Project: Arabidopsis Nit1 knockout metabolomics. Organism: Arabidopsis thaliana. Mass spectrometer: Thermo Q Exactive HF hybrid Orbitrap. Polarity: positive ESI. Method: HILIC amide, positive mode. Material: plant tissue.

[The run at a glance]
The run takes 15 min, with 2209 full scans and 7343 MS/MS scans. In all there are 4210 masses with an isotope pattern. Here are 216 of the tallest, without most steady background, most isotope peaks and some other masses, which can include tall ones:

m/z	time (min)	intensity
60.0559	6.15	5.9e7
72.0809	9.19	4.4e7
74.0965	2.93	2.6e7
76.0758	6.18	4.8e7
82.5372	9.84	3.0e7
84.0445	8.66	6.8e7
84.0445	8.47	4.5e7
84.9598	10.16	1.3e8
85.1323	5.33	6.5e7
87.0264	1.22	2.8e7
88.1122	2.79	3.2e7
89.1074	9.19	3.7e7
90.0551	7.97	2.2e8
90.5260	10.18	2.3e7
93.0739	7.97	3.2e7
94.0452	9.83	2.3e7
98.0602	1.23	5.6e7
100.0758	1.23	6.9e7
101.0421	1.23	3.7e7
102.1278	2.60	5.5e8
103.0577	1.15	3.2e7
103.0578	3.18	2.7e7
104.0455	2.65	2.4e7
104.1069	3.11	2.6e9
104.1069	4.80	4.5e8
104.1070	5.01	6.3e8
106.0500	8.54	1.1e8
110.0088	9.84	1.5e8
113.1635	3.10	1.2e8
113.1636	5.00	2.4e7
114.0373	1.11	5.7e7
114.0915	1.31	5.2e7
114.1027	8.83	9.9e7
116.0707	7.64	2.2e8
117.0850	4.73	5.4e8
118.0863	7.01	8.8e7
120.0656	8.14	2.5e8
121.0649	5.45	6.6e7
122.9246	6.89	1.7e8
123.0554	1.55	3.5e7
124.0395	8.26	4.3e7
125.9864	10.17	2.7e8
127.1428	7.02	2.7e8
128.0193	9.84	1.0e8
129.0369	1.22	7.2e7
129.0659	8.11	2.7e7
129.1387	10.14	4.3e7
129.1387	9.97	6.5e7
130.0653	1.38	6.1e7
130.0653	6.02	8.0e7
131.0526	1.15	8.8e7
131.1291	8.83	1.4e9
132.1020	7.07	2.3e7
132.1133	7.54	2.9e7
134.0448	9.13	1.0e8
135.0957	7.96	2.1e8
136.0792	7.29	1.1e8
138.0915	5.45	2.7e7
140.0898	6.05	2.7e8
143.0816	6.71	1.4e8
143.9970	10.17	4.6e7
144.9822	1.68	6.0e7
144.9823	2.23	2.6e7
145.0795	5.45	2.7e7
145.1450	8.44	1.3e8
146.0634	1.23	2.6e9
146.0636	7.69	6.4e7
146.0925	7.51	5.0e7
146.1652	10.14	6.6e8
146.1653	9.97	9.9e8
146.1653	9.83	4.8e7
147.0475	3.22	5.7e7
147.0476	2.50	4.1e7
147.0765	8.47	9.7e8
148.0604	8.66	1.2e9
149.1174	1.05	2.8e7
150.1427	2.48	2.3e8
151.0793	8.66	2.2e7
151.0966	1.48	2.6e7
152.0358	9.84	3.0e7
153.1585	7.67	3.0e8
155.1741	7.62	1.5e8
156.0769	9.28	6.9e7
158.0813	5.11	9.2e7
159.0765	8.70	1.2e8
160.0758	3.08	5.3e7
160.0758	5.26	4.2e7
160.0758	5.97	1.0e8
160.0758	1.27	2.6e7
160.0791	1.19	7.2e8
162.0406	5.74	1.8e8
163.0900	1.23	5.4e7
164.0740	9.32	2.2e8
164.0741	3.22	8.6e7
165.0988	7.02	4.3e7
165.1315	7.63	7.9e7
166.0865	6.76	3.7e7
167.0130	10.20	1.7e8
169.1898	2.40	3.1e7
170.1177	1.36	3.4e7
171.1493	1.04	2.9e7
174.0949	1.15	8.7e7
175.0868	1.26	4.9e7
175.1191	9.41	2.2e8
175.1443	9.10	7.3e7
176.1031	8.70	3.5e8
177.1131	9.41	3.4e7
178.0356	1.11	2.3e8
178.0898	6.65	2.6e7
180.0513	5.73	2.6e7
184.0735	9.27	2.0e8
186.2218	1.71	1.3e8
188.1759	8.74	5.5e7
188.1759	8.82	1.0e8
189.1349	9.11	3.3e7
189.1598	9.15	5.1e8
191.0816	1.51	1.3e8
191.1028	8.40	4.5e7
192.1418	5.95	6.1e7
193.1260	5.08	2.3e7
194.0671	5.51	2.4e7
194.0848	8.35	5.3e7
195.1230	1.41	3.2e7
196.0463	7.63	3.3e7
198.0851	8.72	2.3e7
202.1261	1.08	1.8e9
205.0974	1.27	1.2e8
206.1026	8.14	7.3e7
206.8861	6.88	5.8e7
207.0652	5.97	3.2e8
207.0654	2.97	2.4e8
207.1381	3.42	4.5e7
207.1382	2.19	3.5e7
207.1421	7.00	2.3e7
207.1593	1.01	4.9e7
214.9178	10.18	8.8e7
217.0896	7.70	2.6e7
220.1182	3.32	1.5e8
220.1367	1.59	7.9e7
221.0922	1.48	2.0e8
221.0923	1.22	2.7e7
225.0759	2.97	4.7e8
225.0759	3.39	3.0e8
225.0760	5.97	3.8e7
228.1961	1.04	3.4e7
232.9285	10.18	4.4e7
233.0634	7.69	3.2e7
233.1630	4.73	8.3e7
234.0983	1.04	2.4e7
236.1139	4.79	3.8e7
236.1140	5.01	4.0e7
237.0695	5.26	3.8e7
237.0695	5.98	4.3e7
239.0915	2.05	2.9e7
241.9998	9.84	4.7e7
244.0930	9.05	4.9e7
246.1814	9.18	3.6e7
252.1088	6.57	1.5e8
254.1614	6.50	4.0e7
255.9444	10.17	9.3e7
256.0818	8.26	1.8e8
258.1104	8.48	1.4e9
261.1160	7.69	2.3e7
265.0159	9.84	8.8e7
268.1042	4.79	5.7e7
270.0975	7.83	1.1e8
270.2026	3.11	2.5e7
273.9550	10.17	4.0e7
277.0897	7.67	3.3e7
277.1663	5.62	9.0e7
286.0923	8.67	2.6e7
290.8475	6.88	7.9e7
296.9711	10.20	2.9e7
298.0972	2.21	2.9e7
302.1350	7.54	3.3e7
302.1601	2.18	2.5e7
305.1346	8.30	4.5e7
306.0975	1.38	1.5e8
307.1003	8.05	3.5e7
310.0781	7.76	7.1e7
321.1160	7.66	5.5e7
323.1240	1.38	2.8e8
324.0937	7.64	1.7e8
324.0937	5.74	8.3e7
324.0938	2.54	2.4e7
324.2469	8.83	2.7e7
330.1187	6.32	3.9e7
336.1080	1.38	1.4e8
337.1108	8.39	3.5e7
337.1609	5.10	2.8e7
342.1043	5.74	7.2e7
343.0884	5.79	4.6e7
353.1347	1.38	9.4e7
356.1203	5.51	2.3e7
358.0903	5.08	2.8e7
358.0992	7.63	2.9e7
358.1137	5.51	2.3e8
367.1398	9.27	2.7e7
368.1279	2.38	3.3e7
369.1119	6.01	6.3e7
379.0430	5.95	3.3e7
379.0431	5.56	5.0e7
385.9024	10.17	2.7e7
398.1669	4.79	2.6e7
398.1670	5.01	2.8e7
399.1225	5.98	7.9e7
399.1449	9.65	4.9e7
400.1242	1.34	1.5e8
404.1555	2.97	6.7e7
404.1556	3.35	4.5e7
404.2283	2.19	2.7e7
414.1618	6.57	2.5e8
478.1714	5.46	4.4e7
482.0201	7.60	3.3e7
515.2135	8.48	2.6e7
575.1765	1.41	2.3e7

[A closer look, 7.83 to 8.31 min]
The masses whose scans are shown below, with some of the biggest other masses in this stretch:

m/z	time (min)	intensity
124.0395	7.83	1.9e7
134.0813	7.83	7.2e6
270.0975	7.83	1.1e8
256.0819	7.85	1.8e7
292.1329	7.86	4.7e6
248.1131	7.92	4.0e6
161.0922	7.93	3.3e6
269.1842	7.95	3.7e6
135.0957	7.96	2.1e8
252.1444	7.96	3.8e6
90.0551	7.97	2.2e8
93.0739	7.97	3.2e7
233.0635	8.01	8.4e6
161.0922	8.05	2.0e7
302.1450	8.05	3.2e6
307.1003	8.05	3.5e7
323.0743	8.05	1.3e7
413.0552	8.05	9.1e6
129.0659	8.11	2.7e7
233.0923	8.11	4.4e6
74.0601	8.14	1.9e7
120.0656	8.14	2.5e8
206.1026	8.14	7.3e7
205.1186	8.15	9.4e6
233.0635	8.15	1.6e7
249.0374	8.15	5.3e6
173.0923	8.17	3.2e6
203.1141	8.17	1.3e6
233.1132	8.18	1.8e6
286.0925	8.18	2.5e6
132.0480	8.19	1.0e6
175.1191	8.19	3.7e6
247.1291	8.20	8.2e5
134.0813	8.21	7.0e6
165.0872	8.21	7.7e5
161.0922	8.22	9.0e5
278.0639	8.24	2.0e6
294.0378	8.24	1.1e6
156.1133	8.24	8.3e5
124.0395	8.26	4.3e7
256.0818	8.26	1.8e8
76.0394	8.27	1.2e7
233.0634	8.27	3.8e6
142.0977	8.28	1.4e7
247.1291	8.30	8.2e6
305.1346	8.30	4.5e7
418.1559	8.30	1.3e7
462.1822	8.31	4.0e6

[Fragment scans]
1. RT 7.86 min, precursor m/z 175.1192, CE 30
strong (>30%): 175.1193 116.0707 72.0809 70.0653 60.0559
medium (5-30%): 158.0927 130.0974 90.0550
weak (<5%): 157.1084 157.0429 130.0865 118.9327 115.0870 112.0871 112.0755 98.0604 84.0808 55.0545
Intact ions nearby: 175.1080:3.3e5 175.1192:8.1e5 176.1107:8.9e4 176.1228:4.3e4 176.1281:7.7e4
Putatively Arginine (C6H14N4O2, [M+H]+): NC(N)=NCCCC(N)C(=O)O.
Fragment ions: 70.0653 C4H8N+ | 72.0809 C4H10N+ | 112.0871 C5H10N3+ (loss of CH5NO2) | 116.0707 C5H10NO2+ (loss of CH5N3) | 130.0974 C5H12N3O+ (loss of CH3NO) | 157.1084 C6H13N4O+ (loss of H2O) | 158.0927 C6H12N3O2+ (loss of NH3) | 175.1193 C6H15N4O2+ precursor

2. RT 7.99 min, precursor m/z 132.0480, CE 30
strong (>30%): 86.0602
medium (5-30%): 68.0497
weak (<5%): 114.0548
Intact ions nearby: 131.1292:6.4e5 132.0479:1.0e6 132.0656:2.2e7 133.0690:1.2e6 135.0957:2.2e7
Ion formula C5H10NOS+; adduct and structure open.
Candidates for C5H11NO2S [M+H-H2O]+, with the chance of each: Methionine, CSCCC(N)C(=O)O 0.17 | none of these 0.83
Fragment ions: 68.0497 C4H6N+ (loss of CH4OS) | 86.0602 C4H8NO+ (loss of CH2S)

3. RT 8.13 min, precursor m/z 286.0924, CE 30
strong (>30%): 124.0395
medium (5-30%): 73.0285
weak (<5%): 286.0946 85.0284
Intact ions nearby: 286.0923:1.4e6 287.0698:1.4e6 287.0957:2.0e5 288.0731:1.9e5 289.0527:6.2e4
Ion formula C12H16NO7+; adduct and structure open.
Candidates for C12H16NO7 [M]+, with the chance of each: N-Glucosylnicotinate, O=C(O)c1ccc[n+](C2OC(CO)C(O)C(O)C2O)c1 0.42 | O=CC(O)C(O)C(O)C(O)C[n+]1cccc(C(=O)O)c1 (in silico) 0.04 | none of these 0.54
Fragment ions: 73.0285 C3H5O2+ | 124.0395 C6H6NO2+ | 286.0946 C12H16NO7+ precursor

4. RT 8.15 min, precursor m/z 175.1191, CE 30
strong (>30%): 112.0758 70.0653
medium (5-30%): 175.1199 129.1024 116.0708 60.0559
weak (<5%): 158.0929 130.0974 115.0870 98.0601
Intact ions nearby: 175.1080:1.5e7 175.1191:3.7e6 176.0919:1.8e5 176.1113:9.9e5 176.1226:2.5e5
Ion formula C6H15N4O2+; adduct and structure open. This scan alone may not settle the call. The spectrum may be mixed.

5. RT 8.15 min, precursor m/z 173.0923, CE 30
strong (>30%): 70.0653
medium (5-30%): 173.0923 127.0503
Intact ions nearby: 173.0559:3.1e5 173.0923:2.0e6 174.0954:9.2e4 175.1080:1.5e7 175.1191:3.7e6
Ion C7H13N2O3+, likely [M+H]+ of C7H12N2O3; structure open. Likely class: Carboxylic acids and derivatives.
Candidates for C7H12N2O3 [M+H]+, with the chance of each: H-pro-gly-oh, O=C(O)CNC(=O)C1CCCN1 0.30 | none of these 0.70
Fragment ions: 70.0653 C4H8N+ | 127.0503 C5H7N2O2+ (loss of C2H6O) | 173.0923 C7H13N2O3+ precursor

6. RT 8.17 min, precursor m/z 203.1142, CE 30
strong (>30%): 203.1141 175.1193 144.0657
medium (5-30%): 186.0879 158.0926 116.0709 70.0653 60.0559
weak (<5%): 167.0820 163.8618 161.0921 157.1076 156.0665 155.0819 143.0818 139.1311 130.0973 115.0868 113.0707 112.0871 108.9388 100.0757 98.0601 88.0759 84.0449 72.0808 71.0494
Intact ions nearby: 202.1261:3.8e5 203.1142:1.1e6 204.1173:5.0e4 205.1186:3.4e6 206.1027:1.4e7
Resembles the [M+H]+ spectrum of C4:0 N-Acyl Arginine (CCCC(=O)NC(CCCN=C(N)N)C(=O)O, m/z 245.1608); the precursor differs by -C3H6. (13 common, 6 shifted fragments) Ion C7H15N4O3+, neutral C7H14N4O3. The scaffold is a hypothesis.
Fragment ions: 70.0653 C4H8N+ | 71.0494 C4H7O+ | 72.0808 C4H10N+ | 88.0759 C4H10NO+ | 98.0601 C5H8NO+ | 100.0757 C5H10NO+ | 112.0871 C5H10N3+ (loss of C2H5NO3) | 113.0707 C5H9N2O+ (loss of C2H6N2O2) | 115.0868 C5H11N2O+ (loss of C2H4N2O2) | 116.0709 C5H10NO2+ (loss of C2H5N3O) | 130.0973 C5H12N3O+ (loss of C2H3NO2) | 143.0818 C6H11N2O2+ (loss of CH4N2O) | 144.0657 C6H10NO3+ (loss of CH5N3) | 157.1076 C6H13N4O+ (loss of CH2O2) | 158.0926 C6H12N3O2+ (loss of CH3NO) | 161.0921 C6H13N2O3+ (loss of CH2N2) | 175.1193 C6H15N4O2+ (loss of CO) | 186.0879 C7H12N3O3+ (loss of NH3) | 203.1141 C7H15N4O3+ precursor

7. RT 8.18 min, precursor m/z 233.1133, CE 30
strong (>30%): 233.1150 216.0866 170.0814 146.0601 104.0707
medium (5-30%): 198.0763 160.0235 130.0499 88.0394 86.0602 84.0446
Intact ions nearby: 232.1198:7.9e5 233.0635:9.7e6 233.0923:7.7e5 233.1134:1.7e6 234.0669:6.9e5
Ion C9H17N2O5+, likely [M+H]+ of C9H16N2O5; structure open. Likely class: Carboxylic acids and derivatives.
Candidates for C9H16N2O5 [M+H]+, with the chance of each: gamma-Glutamyl-GABA, NC(CCC(=O)NCCCC(=O)O)C(=O)O 0.34 | none of these 0.66
Fragment ions: 84.0446 C4H6NO+ | 86.0602 C4H8NO+ | 88.0394 C3H6NO2+ | 104.0707 C4H10NO2+ | 130.0499 C5H8NO3+ | 160.0235 C5H6NO5+ (loss of C4H11N) | 170.0814 C8H12NO3+ (loss of CH5NO2) | 198.0763 C9H12NO4+ (loss of H2O + NH3) | 216.0866 C9H14NO5+ (loss of NH3) | 233.1150 C9H17N2O5+ precursor

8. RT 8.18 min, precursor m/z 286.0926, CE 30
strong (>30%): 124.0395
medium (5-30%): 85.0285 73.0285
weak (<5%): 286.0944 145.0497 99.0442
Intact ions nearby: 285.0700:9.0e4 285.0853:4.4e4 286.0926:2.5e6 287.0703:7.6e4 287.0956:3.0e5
Ion formula C12H16NO7+; adduct and structure open.
Candidates for C12H16NO7 [M]+, with the chance of each: N-Glucosylnicotinate, O=C(O)c1ccc[n+](C2OC(CO)C(O)C(O)C2O)c1 0.42 | O=CC(O)C(O)C(O)C(O)C[n+]1cccc(C(=O)O)c1 (in silico) 0.04 | none of these 0.54
Fragment ions: 73.0285 C3H5O2+ | 85.0285 C4H5O2+ | 99.0442 C5H7O2+ | 124.0395 C6H6NO2+ | 286.0944 C12H16NO7+ precursor

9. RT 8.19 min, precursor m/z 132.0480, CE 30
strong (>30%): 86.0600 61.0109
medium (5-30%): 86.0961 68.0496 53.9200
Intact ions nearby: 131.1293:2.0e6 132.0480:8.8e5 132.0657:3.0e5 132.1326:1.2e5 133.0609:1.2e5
Ion formula C5H10NOS+; adduct and structure open.
Candidates, with the chance of each: Methionine, CSCCC(N)C(=O)O as [M+H-H2O]+ 0.06 | N-(2-sulfanylethyl)prop-2-enamide, C=CC(=O)NCCS as [M+H]+ 0.04 | none of these 0.90
Fragment ions: 61.0109 C2H5S+ (loss of C3H5NO) | 68.0496 C4H6N+ (loss of CH4OS) | 86.0600 C4H8NO+ (loss of CH2S)

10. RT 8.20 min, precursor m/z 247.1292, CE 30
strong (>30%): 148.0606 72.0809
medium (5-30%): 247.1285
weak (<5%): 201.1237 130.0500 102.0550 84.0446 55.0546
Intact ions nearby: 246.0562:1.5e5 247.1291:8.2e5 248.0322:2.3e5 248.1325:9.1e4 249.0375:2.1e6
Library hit: Val-Glu; C10H18N2O5; [M+H]+; CC(C)C(N)C(=O)NC(CCC(=O)O)C(=O)O. Belongs to Organic acids and derivatives / Carboxylic acids and derivatives.
Fragment ions: 55.0546 C4H7+ | 72.0809 C4H10N+ valine immonium | 84.0446 C4H6NO+ | 102.0550 C4H8NO2+ | 130.0500 C5H8NO3+ | 148.0606 C5H10NO4+ (loss of C5H9NO) | 247.1285 C10H19N2O5+ precursor

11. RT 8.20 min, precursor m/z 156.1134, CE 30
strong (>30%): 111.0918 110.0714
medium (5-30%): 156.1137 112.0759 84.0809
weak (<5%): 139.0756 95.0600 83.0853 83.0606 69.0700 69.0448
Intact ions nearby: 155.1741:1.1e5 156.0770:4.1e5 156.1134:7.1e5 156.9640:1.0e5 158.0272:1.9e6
Ion formula C7H14N3O+; adduct and structure open.
Fragment ions: 84.0809 C5H10N+ (loss of C2H4N2O) | 110.0714 C5H8N3+ (loss of C2H6O) | 111.0918 C6H11N2+ (loss of CH3NO) | 156.1137 C7H14N3O+ precursor

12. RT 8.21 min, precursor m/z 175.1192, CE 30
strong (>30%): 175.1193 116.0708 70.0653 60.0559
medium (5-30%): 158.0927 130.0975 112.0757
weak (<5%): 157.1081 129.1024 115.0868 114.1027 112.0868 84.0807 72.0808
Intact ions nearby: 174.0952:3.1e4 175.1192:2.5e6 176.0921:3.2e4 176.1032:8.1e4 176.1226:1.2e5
[M+H]+ of Arginine (C6H14N4O2); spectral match. NC(N)=NCCCC(N)C(=O)O. Class: Organic acids and derivatives > Carboxylic acids and derivatives.
Fragment ions: 70.0653 C4H8N+ | 72.0808 C4H10N+ | 112.0868 C5H10N3+ (loss of CH5NO2) | 114.1027 C5H12N3+ (loss of CH3NO2) | 115.0868 C5H11N2O+ (loss of CH4N2O) | 116.0708 C5H10NO2+ (loss of CH5N3) | 130.0975 C5H12N3O+ (loss of CH3NO) | 157.1081 C6H13N4O+ (loss of H2O) | 158.0927 C6H12N3O2+ (loss of NH3) | 175.1193 C6H15N4O2+ precursor

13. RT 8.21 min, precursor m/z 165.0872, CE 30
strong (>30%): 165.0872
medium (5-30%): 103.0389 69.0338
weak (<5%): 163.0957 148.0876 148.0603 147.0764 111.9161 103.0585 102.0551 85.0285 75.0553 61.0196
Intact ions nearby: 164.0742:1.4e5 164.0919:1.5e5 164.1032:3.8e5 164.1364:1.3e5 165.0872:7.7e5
Ion C5H13N2O4+, likely [M+H]+ of C5H12N2O4; structure open.
Candidates for C5H12N2O4 [M+H]+, with the chance of each: 2,3,4,5-tetrahydroxypentanimidamide, N=C(N)C(O)C(O)C(O)CO 0.10 | 2-hydrazinyl-5-(hydroxymethyl)oxolane-3,4-diol, NNC1OC(CO)C(O)C1O 0.07 | 3-amino-6-(hydroxymethyl)oxazinane-4,5-diol, NC1NOC(CO)C(O)C1O 0.04 | NNC1OCC(O)C(O)C1O (in silico) 0.03 | none of these 0.76
Fragment ions: 69.0338 C4H5O+ | 75.0553 C2H7N2O+ (loss of C3H6O3) | 85.0285 C4H5O2+ | 102.0551 C4H8NO2+ (loss of CH5NO2) | 103.0389 C4H7O3+ (loss of CH6N2O) | 147.0764 C5H11N2O3+ (loss of H2O) | 148.0603 C5H10NO4+ (loss of NH3) | 165.0872 C5H13N2O4+ precursor

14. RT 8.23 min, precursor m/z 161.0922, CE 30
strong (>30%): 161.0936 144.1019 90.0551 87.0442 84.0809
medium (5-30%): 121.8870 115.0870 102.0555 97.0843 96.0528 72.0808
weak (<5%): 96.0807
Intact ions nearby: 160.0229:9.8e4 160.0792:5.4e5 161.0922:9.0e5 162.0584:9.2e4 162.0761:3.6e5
Ion C6H13N2O3+, likely [M+H]+ of C6H12N2O3; structure open. Likely class: Carboxylic acids and derivatives.
Candidates for C6H12N2O3 [M+H]+, with the chance of each: alanyl-L-alanine, CC(N)C(=O)NC(C)C(=O)O 0.22 | beta-Ala-Ala, CC(NC(=O)CCN)C(=O)O 0.09 | none of these 0.69
Fragment ions: 72.0808 C4H10N+ (loss of C2H3NO3) | 84.0809 C5H10N+ (loss of CH3NO3) | 87.0442 C4H7O2+ (loss of C2H6N2O) | 90.0551 C3H8NO2+ (loss of C3H5NO) | 102.0555 C4H8NO2+ (loss of C2H5NO) | 115.0870 C5H11N2O+ (loss of CH2O2) | 161.0936 C6H13N2O3+ precursor

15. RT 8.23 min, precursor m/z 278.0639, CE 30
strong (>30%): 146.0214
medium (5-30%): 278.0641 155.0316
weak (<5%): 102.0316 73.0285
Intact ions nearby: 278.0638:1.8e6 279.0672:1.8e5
Ion C11H13NNaO6+, likely [M+Na]+ of C11H13NO6; structure open.
Candidates for C11H13NO6 [M+Na]+, with the chance of each: ribosylnicotinic acid, O=C([O-])c1ccc[n+](C2OC(CO)C(O)C2O)c1 0.12 | O=C(OC1OCC(O)C(O)C1O)c1ccccn1 (in silico) 0.11 | O=C(OC1OC(CO)C(O)C1O)c1cccnc1 0.06 | O=C([O-])c1ccc[n+](C2OCC(O)C(O)C2O)c1 0.06 | none of these 0.65
Fragment ions: 146.0214 C6H5NNaO2+ | 155.0316 C5H8NaO4+ | 278.0641 C11H13NNaO6+ precursor

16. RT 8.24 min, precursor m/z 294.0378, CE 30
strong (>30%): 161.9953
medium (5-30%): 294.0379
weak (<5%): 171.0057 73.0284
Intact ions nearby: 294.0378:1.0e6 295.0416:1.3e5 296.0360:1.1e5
Appears at about the same time as scan 15, and together they fit one molecule, C11H13NO6, as [M+Na]+ there and [M+K]+ here. The ion is then C11H13KNO6+.
Fragment ions: 161.9953 C6H5KNO2+ | 294.0379 C11H13KNO6+ precursor

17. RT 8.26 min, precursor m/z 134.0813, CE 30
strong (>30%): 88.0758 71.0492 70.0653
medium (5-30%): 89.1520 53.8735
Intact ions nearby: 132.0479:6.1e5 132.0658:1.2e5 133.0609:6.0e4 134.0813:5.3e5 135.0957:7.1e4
[M+H]+ of C5H11NO3, probably NC(CCCO)C(=O)O.
Candidates for C5H11NO3 [M+H]+, with the chance of each: NC(CCCO)C(=O)O 0.74 | none of these 0.26
Fragment ions: 70.0653 C4H8N+ (loss of CH2O2 + H2O) | 71.0492 C4H7O+ (loss of CH5NO2) | 88.0758 C4H10NO+ (loss of CH2O2)

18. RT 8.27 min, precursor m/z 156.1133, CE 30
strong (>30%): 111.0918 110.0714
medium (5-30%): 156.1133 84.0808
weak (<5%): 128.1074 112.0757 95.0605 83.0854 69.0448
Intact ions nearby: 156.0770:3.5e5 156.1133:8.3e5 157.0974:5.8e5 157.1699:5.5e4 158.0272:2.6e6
Ion formula C7H14N3O+; adduct and structure open.
Fragment ions: 84.0808 C5H10N+ (loss of C2H4N2O) | 110.0714 C5H8N3+ (loss of C2H6O) | 111.0918 C6H11N2+ (loss of CH3NO) | 156.1133 C7H14N3O+ precursor

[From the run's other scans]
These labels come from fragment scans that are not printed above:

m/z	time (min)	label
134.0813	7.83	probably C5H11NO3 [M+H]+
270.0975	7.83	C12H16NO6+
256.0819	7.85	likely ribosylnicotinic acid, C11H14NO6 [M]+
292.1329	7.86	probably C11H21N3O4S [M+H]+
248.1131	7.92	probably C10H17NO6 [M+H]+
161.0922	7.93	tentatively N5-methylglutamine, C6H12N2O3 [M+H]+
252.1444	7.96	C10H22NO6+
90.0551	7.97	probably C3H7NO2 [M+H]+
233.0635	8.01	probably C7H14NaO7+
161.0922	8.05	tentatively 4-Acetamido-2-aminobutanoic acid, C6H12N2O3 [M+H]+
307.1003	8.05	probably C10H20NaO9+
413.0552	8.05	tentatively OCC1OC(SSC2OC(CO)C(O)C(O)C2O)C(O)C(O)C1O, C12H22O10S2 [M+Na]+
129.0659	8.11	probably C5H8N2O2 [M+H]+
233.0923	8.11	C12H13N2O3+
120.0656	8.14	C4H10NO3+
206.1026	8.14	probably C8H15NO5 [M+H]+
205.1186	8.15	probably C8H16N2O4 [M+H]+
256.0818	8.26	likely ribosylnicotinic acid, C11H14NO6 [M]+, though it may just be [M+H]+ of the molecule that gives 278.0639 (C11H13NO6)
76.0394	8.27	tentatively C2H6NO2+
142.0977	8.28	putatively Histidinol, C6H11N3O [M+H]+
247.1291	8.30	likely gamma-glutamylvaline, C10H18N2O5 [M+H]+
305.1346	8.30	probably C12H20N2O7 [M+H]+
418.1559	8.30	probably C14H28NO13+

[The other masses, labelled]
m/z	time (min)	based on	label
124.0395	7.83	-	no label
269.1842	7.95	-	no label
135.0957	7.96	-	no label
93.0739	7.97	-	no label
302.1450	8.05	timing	probably [M+NH4]+ of the molecule that gives 307.1003 (C10H20O9)
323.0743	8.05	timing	probably [M+K]+ of the molecule that gives 307.1003 (C10H20O9)
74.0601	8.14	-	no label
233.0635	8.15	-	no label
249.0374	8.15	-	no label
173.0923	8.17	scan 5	probably C7H12N2O3 [M+H]+
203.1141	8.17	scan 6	probably C7H14N4O3 [M+H]+
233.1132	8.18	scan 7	probably C9H16N2O5 [M+H]+
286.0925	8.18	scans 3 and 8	C12H16NO7+
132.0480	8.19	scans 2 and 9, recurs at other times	C5H10NOS+ (perhaps background, or a peak's tail)
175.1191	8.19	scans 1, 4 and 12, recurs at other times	putatively Arginine, C6H14N4O2 [M+H]+ (perhaps background, or a peak's tail)
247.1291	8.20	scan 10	putatively Val-Glu, C10H18N2O5 [M+H]+
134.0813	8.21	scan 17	likely NC(CCCO)C(=O)O, C5H11NO3 [M+H]+
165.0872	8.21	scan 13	probably C5H12N2O4 [M+H]+
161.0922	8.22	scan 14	probably C6H12N2O3 [M+H]+
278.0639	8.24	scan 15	probably C11H13NO6 [M+Na]+
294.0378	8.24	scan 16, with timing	probably [M+K]+ of the molecule that gives 278.0639 (C11H13NO6)
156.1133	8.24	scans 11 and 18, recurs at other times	C7H14N3O+ (perhaps background, or a peak's tail)
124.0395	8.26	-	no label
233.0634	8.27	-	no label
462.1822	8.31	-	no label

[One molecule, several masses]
- At 8.05 min, 3 masses probably come from one molecule, C10H20O9: 307.1003 [M+Na]+, 302.1450 [M+NH4]+ and 323.0743 [M+K]+.
- At 8.24 min, 2 masses probably come from one molecule, C11H13NO6: 278.0639 [M+Na]+ and 294.0378 [M+K]+.